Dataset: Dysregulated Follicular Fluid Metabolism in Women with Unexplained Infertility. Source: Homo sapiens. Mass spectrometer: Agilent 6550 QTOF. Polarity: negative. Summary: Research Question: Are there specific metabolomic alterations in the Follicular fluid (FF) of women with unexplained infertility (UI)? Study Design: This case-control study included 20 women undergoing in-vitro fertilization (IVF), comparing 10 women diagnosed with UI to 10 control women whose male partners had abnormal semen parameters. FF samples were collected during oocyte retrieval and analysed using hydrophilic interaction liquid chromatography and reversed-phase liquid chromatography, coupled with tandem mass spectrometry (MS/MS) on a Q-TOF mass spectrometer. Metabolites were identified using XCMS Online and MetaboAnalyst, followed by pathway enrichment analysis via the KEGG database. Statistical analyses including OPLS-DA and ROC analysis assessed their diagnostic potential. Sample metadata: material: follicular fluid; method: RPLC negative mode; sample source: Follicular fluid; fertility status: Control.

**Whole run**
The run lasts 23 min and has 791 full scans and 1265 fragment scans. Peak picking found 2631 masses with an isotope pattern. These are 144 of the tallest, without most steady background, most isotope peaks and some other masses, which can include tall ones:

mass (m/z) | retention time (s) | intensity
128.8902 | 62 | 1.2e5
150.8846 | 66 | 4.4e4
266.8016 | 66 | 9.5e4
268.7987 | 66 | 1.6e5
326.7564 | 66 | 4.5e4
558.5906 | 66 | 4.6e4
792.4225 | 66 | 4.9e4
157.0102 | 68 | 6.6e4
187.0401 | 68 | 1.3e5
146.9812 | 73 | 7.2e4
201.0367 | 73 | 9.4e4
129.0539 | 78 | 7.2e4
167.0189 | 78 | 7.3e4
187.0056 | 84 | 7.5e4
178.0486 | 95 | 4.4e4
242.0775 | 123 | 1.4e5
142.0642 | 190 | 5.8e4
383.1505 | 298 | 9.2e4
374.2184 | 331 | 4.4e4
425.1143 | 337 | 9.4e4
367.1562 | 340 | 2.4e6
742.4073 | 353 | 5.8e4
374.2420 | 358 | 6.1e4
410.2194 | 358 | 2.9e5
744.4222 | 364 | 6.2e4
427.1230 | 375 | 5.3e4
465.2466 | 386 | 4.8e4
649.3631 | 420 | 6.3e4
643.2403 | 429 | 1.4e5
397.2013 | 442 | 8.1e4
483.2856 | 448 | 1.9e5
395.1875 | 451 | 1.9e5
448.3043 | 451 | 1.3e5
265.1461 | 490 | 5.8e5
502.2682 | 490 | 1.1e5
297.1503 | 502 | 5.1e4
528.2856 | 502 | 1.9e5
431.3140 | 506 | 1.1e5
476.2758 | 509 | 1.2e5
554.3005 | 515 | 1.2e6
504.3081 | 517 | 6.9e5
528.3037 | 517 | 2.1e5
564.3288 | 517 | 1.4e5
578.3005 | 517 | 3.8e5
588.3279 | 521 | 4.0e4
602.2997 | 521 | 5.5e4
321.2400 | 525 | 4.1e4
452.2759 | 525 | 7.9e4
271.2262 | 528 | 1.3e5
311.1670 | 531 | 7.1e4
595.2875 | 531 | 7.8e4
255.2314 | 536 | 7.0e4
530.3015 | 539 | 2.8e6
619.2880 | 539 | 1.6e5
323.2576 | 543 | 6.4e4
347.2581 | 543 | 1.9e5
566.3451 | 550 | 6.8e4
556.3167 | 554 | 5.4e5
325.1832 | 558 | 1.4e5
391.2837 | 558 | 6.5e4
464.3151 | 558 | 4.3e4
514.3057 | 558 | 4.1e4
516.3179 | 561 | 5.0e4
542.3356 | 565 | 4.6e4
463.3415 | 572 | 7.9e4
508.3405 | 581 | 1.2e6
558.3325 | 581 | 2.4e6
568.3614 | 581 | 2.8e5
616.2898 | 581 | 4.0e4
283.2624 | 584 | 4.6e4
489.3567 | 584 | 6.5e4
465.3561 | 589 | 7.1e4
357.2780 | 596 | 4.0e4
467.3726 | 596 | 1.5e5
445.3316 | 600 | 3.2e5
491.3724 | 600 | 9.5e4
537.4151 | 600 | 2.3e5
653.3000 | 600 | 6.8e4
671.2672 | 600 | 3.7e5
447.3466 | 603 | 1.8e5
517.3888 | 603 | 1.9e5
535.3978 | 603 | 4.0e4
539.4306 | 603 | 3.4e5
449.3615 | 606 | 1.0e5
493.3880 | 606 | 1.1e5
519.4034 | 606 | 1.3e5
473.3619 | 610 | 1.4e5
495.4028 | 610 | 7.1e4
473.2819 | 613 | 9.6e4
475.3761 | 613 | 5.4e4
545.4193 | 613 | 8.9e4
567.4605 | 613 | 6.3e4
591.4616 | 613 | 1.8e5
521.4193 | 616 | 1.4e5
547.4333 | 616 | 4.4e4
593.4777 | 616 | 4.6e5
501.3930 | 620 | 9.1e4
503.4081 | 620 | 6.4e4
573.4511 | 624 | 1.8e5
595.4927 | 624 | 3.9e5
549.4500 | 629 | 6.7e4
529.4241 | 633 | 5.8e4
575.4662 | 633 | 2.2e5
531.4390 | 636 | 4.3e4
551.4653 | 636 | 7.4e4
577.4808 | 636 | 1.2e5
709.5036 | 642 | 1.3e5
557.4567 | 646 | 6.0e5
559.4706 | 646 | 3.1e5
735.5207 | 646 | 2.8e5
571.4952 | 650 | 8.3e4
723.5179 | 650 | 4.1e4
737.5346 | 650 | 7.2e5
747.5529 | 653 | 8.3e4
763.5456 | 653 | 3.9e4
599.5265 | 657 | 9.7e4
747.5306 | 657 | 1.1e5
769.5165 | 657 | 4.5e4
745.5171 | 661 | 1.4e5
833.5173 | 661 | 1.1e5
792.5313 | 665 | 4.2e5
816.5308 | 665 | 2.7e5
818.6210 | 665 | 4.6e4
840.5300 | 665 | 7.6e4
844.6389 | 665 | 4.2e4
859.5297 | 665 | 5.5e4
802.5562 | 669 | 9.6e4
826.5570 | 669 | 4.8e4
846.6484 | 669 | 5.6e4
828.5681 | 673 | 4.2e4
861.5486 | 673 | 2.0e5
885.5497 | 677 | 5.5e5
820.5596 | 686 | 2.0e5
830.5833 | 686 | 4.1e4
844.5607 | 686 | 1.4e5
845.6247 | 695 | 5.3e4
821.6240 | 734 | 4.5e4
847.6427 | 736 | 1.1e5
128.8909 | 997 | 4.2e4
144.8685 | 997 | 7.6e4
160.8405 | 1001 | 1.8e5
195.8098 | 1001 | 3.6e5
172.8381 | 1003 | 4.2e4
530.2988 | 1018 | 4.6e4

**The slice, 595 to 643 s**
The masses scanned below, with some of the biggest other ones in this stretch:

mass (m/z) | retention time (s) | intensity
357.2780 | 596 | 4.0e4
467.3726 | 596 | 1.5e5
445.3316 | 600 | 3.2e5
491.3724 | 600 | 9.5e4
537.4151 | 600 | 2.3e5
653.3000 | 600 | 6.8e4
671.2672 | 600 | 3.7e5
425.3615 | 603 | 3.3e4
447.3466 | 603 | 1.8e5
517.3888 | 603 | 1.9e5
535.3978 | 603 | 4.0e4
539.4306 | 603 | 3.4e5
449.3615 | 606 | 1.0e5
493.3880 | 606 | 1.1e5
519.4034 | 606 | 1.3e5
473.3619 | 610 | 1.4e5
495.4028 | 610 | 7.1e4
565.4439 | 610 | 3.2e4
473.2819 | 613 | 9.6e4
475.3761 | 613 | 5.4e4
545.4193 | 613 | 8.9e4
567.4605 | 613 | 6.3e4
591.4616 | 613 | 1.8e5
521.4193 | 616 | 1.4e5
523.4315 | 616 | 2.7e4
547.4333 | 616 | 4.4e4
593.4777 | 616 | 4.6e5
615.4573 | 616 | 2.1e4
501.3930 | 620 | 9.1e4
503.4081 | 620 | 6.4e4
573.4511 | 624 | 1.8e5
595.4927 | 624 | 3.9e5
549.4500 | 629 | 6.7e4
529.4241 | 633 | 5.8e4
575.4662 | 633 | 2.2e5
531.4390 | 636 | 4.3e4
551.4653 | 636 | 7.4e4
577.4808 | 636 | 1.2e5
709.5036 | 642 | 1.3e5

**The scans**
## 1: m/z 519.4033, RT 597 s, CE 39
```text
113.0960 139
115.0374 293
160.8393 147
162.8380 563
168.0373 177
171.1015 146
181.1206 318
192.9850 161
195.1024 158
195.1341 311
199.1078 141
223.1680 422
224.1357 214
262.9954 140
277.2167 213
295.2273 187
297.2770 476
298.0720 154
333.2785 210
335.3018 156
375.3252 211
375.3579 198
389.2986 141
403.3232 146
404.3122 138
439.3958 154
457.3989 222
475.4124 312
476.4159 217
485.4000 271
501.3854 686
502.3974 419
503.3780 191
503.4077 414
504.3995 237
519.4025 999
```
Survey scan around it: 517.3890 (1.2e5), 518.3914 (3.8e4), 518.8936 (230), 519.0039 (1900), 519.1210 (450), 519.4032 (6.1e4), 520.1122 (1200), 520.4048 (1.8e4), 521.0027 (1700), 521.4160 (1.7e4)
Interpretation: Ion formula probably C32H55O5-. Another ion of the same compound would help confirm this.

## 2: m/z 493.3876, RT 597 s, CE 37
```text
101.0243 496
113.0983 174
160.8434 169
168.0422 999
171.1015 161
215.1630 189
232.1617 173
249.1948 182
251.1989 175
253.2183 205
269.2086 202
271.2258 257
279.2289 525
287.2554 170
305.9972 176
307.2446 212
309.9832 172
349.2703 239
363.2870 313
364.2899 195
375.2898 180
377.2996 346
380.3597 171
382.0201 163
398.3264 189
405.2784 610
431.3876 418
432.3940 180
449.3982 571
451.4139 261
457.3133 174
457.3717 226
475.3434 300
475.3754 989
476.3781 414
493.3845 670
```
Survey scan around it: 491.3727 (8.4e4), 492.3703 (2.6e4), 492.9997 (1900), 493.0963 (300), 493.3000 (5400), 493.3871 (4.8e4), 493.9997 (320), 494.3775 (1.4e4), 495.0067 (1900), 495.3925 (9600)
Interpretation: Ion formula probably C30H53O5-.

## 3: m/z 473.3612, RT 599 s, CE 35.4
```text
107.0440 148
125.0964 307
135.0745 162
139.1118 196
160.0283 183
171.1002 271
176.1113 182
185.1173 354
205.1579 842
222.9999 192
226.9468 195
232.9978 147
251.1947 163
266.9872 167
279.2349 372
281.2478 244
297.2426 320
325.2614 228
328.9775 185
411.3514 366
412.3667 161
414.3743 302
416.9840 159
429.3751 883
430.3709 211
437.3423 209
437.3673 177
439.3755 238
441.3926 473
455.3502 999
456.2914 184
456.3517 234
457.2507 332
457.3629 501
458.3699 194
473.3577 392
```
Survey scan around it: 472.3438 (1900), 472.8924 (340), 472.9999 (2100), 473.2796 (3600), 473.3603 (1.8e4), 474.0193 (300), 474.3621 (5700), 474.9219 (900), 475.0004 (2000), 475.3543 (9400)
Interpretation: Ion formula probably C30H49O4-.

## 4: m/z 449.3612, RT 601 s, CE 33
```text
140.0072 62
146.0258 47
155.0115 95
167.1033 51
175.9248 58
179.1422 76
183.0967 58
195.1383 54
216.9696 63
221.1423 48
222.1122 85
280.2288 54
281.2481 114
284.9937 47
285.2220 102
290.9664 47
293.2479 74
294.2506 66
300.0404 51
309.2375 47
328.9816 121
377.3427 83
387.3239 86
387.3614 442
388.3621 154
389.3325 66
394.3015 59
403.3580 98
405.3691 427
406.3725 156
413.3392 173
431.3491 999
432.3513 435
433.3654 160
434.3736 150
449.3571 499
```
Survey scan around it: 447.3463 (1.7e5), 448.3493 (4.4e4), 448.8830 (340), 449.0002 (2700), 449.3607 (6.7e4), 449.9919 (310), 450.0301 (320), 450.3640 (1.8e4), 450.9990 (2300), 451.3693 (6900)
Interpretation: The ion is C28H49O4-.
Peak formulas, by exact mass:
- 449.3571 precursor
- 431.3491 C28H47O3- (loss of H2O)
- 413.3392 C28H45O2- (loss of 2 H2O)
- 405.3691 C27H49O2- (loss of CO2)
- 387.3614 C27H47O- (loss of CH2O3)
- 387.3239 C26H43O2- (loss of C2H6O2)
- 293.2479 C19H33O2- (loss of C9H16O2)
- 195.1383 C12H19O2-
- 179.1422 C12H19O-

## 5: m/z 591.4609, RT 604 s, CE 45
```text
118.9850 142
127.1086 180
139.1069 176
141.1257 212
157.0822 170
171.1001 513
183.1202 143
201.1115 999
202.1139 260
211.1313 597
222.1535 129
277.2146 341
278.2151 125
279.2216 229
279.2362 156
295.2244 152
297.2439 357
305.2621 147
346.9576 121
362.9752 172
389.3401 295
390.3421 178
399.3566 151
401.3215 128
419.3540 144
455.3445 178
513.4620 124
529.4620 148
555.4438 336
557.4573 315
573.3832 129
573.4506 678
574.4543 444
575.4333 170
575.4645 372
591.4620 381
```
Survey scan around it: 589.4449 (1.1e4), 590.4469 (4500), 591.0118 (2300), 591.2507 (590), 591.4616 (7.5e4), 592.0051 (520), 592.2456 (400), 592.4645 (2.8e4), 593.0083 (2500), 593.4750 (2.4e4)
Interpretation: Ion formula probably C36H63O6-. A better scan would help confirm this.

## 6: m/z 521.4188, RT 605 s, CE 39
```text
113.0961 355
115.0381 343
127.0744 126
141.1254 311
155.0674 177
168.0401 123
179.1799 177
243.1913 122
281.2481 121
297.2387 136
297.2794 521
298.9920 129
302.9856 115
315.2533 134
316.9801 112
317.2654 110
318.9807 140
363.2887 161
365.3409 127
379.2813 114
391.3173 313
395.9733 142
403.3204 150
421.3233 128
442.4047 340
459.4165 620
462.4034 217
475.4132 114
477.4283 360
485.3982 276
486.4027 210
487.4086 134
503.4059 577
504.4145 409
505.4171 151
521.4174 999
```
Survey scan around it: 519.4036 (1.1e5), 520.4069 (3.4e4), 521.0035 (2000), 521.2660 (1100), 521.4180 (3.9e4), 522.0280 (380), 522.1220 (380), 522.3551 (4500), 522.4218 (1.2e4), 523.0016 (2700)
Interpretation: Ion formula probably C32H57O5-.
Peak formulas, by exact mass:
- 521.4174 precursor
- 504.4145 C32H56O4-•
- 503.4059 C32H55O4- (loss of H2O)
- 486.4027 C32H54O3-•
- 485.3982 C32H53O3- (loss of 2 H2O)
- 477.4283 C31H57O3- (loss of CO2)
- 475.4132 C31H55O3- (loss of CH2O2)
- 462.4034 C30H54O3-•
- 459.4165 C31H55O2- (loss of CH2O3)
- 403.3204 C26H43O3- (loss of C6H14O2)
- 391.3173 C25H43O3- (loss of C7H14O2)
- 379.2813 C23H39O4- (loss of C9H18O)
- 365.3409 C24H45O2- (loss of C8H12O3)
- 363.2887 C23H39O3- (loss of C9H18O2)
- 317.2654 C18H37O4-
- 315.2533 C18H35O4-
- 179.1799 C13H23-
- 113.0961 C7H13O-

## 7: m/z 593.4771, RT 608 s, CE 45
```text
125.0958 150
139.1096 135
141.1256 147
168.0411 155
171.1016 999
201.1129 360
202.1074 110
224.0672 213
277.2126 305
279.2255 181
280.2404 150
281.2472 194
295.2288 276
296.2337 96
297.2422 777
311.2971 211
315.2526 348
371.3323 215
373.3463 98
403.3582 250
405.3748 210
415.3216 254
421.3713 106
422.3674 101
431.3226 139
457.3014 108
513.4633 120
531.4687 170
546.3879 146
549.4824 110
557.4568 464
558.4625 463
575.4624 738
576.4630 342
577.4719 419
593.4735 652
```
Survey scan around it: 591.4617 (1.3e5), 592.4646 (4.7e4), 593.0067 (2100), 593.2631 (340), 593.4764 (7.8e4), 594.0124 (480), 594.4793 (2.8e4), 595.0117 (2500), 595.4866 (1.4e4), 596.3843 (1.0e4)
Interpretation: Ion formula probably C36H65O6-. A better scan would help confirm this.

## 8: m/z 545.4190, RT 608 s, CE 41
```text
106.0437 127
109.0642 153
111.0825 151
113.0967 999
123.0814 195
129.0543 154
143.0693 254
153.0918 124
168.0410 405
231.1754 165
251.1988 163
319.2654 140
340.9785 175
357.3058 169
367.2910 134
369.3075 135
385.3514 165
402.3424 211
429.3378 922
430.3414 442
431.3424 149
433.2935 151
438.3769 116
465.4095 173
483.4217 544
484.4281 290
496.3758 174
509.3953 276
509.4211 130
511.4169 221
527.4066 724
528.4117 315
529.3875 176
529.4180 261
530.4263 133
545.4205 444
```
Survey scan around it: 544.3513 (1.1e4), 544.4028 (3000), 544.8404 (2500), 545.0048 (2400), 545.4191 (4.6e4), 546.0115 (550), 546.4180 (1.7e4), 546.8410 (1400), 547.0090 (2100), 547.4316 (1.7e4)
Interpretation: Neutral losses: H2O to 527.4066. Low-mass fragments fit 153.0918 C9H13O2-, 123.0814 C8H11O-, 113.0967 C7H13O-.

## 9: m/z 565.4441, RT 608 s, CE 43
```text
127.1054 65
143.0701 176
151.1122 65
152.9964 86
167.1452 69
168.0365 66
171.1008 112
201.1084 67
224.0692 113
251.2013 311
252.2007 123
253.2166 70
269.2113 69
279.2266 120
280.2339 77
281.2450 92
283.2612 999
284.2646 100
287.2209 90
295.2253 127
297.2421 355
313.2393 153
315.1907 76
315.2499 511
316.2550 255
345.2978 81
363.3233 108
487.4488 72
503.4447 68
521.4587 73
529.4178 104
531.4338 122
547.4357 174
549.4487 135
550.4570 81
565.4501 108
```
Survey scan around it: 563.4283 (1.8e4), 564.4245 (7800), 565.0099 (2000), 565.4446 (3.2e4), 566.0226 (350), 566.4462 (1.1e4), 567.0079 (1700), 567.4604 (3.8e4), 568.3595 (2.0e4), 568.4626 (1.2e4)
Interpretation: Ion formula probably C34H61O6-.
Peak formulas, by exact mass:
- 503.4447 C33H59O3- (loss of CH2O3)
- 487.4488 C33H59O2- (loss of CH2O4)
- 363.3233 C24H43O2-
- 345.2978 C20H41O4-
- 315.2499 C18H35O4-
- 297.2421 C18H33O3-
- 295.2253 C18H31O3-
- 287.2209 C16H31O4-
- 283.2612 C18H35O2-
- 281.2450 C18H33O2-
- 269.2113 C16H29O3-
- 253.2166 C16H29O2-
- 171.1008 C9H15O3-
- 151.1122 C10H15O-
- 143.0701 C7H11O3-

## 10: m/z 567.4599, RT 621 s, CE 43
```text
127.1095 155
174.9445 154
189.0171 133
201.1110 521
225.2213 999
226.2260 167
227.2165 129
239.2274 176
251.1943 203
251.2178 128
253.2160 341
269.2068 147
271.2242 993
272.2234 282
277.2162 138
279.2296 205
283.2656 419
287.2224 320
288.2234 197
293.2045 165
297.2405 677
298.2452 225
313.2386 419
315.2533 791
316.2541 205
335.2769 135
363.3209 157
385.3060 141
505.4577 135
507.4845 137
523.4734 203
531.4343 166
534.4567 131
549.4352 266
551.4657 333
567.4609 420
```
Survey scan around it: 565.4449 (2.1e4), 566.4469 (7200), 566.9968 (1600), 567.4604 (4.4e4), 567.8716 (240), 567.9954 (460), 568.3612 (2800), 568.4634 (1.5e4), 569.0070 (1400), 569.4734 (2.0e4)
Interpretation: Ion formula probably C34H63O6-.

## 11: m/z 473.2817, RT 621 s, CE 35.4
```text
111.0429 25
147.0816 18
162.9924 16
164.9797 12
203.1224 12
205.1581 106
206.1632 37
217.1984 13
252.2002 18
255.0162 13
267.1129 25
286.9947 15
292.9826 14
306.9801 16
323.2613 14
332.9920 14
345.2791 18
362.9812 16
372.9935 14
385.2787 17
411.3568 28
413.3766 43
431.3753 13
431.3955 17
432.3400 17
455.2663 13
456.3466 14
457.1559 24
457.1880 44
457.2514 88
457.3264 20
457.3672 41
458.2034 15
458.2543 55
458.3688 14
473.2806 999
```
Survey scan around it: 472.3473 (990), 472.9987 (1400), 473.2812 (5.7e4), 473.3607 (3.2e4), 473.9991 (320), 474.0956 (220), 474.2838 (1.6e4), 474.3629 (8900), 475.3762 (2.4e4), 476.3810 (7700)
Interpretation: Ion formula probably C28H42O4P-. A better scan would help confirm this.

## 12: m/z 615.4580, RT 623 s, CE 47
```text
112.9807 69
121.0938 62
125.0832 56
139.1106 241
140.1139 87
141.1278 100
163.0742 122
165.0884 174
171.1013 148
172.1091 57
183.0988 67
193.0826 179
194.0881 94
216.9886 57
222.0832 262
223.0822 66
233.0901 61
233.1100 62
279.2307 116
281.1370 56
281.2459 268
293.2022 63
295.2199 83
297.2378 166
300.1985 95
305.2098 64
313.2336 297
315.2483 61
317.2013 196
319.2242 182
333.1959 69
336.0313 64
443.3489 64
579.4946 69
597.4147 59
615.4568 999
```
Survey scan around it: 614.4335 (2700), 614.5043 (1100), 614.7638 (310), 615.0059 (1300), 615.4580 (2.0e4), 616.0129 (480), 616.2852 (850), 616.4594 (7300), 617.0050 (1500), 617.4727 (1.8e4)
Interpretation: Ion formula probably C36H64NaO6-. Another ion of the same compound would help confirm this.

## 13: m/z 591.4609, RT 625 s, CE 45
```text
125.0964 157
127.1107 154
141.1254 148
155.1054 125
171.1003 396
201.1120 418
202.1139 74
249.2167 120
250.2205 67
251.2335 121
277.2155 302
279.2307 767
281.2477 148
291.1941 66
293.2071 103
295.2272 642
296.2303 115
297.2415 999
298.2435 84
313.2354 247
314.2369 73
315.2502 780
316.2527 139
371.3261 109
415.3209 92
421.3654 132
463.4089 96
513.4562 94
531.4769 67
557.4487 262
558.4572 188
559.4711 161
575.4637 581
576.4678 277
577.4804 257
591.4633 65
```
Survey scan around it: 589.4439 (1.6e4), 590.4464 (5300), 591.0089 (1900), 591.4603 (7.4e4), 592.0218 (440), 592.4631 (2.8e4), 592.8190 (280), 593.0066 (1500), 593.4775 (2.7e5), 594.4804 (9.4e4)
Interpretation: Ion formula probably C36H63O6-. Another ion of the same compound would help confirm this.
Peak formulas, by exact mass:
- 591.4633 precursor
- 421.3654 C27H49O3- (loss of C9H14O3)
- 315.2502 C18H35O4-
- 313.2354 C18H33O4-
- 297.2415 C18H33O3-
- 295.2272 C18H31O3-
- 291.1941 C18H27O3-
- 281.2477 C18H33O2-
- 279.2307 C18H31O2-
- 277.2155 C18H29O2-
- 201.1120 C10H17O4-
- 171.1003 C9H15O3-
- 125.0964 C8H13O-

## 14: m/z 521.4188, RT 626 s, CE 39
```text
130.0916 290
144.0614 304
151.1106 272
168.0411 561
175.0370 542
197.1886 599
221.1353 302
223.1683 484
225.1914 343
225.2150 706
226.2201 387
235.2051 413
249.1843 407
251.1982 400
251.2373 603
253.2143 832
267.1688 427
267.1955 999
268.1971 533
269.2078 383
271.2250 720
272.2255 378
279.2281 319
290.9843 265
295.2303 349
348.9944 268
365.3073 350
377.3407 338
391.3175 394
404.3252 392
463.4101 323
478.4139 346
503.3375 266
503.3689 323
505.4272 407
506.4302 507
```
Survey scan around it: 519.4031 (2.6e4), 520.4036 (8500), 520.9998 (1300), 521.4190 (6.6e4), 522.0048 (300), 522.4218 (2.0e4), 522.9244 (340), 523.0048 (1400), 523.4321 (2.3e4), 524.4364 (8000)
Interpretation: Ion formula probably C32H57O5-.

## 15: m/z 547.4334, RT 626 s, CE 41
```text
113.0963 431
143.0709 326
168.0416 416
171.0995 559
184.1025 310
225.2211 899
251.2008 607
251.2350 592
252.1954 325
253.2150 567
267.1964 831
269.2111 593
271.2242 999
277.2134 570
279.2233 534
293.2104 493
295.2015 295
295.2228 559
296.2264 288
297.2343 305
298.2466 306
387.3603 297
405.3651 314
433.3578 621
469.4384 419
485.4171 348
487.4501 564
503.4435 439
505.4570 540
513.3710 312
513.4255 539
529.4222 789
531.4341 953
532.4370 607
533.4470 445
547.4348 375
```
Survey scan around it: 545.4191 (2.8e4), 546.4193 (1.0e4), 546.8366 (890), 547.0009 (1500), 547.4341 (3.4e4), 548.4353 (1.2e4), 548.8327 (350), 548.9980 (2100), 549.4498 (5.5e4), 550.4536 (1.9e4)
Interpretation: Ion formula probably C34H59O5-. This spectrum alone may not be enough to confirm it.

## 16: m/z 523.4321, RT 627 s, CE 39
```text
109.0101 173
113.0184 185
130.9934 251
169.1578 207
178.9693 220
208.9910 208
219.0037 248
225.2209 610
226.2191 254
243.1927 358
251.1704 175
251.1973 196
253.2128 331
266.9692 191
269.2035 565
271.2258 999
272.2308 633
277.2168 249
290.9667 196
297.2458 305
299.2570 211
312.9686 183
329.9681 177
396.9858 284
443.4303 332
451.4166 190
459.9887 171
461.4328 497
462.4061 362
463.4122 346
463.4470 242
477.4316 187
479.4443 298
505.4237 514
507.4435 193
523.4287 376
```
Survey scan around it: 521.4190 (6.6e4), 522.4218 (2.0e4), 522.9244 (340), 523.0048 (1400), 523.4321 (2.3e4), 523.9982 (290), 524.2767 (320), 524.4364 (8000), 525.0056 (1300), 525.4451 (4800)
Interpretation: The ion is C32H59O5-.

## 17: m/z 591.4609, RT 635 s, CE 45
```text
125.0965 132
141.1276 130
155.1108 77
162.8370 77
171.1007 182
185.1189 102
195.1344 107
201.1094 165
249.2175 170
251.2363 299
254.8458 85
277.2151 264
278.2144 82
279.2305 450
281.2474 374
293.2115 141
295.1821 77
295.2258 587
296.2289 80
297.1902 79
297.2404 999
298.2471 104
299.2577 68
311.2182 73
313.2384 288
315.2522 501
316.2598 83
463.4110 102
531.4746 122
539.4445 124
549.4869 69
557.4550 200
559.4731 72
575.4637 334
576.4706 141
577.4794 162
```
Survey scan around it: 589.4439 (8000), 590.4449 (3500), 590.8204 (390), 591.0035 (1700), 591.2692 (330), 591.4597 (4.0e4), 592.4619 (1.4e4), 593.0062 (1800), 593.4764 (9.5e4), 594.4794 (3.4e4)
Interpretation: Ion formula probably C36H63O6-. This spectrum alone may not be enough to confirm it.
Peak formulas, by exact mass:
- 463.4110 C30H55O3- (loss of C6H8O3)
- 315.2522 C18H35O4-
- 299.2577 C18H35O3-
- 297.2404 C18H33O3-
- 295.2258 C18H31O3-
- 293.2115 C18H29O3-
- 281.2474 C18H33O2-
- 279.2305 C18H31O2-
- 277.2151 C18H29O2-
- 251.2363 C17H31O-
- 171.1007 C9H15O3-
- 141.1276 C9H17O-
- 125.0965 C8H13O-

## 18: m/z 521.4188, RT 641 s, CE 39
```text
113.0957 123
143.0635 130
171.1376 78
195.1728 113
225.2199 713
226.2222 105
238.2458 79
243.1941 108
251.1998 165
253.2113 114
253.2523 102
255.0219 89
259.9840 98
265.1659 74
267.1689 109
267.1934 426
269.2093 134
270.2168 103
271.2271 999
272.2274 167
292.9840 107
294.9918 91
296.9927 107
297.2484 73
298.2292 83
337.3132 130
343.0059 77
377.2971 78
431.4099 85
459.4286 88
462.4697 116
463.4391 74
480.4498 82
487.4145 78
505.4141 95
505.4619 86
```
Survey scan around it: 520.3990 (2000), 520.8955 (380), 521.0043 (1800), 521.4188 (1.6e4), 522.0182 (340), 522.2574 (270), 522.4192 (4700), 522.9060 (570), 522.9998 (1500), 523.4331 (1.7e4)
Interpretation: Ion formula probably C32H57O5-.
Peak formulas, by exact mass:
- 271.2271 C16H31O3-
- 269.2093 C16H29O3-
- 267.1934 C16H27O3-
- 253.2523 C17H33O-
- 251.1998 C16H27O2-
- 243.1941 C14H27O3-
- 225.2199 C15H29O-
- 195.1728 C13H23O-
- 171.1376 C10H19O2-
- 113.0957 C7H13O-

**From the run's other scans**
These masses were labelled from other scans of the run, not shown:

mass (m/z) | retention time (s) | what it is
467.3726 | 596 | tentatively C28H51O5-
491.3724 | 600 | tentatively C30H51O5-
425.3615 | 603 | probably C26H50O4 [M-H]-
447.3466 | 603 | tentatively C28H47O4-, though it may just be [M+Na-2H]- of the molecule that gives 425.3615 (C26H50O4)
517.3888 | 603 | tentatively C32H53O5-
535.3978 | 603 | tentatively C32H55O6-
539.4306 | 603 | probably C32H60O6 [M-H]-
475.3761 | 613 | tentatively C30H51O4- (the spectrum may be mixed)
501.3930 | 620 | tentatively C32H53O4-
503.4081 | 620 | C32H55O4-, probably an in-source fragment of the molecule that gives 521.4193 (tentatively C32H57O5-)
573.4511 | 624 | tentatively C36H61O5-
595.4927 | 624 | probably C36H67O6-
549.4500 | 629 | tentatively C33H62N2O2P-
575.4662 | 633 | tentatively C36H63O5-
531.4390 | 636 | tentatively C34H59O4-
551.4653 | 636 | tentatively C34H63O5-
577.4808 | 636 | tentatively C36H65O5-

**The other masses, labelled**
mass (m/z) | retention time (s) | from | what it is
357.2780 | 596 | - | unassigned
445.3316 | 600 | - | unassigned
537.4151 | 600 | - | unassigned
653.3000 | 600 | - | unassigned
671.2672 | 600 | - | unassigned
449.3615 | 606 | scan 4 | C28H49O4-
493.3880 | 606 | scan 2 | tentatively C30H53O5-
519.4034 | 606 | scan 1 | tentatively C32H55O5-
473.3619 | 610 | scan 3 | tentatively C30H49O4-
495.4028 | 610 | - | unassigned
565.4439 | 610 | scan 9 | tentatively C34H61O6-
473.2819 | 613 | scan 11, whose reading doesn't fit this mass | unassigned
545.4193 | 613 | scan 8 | unassigned
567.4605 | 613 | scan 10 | tentatively C34H63O6-
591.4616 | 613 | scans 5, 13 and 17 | tentatively C36H63O6-
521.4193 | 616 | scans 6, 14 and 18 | tentatively C32H57O5-
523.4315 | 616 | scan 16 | probably C32H59O5-
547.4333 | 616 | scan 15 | tentatively C34H59O5-
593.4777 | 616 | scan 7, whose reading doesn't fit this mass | unassigned
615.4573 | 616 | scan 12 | tentatively C36H64NaO6-
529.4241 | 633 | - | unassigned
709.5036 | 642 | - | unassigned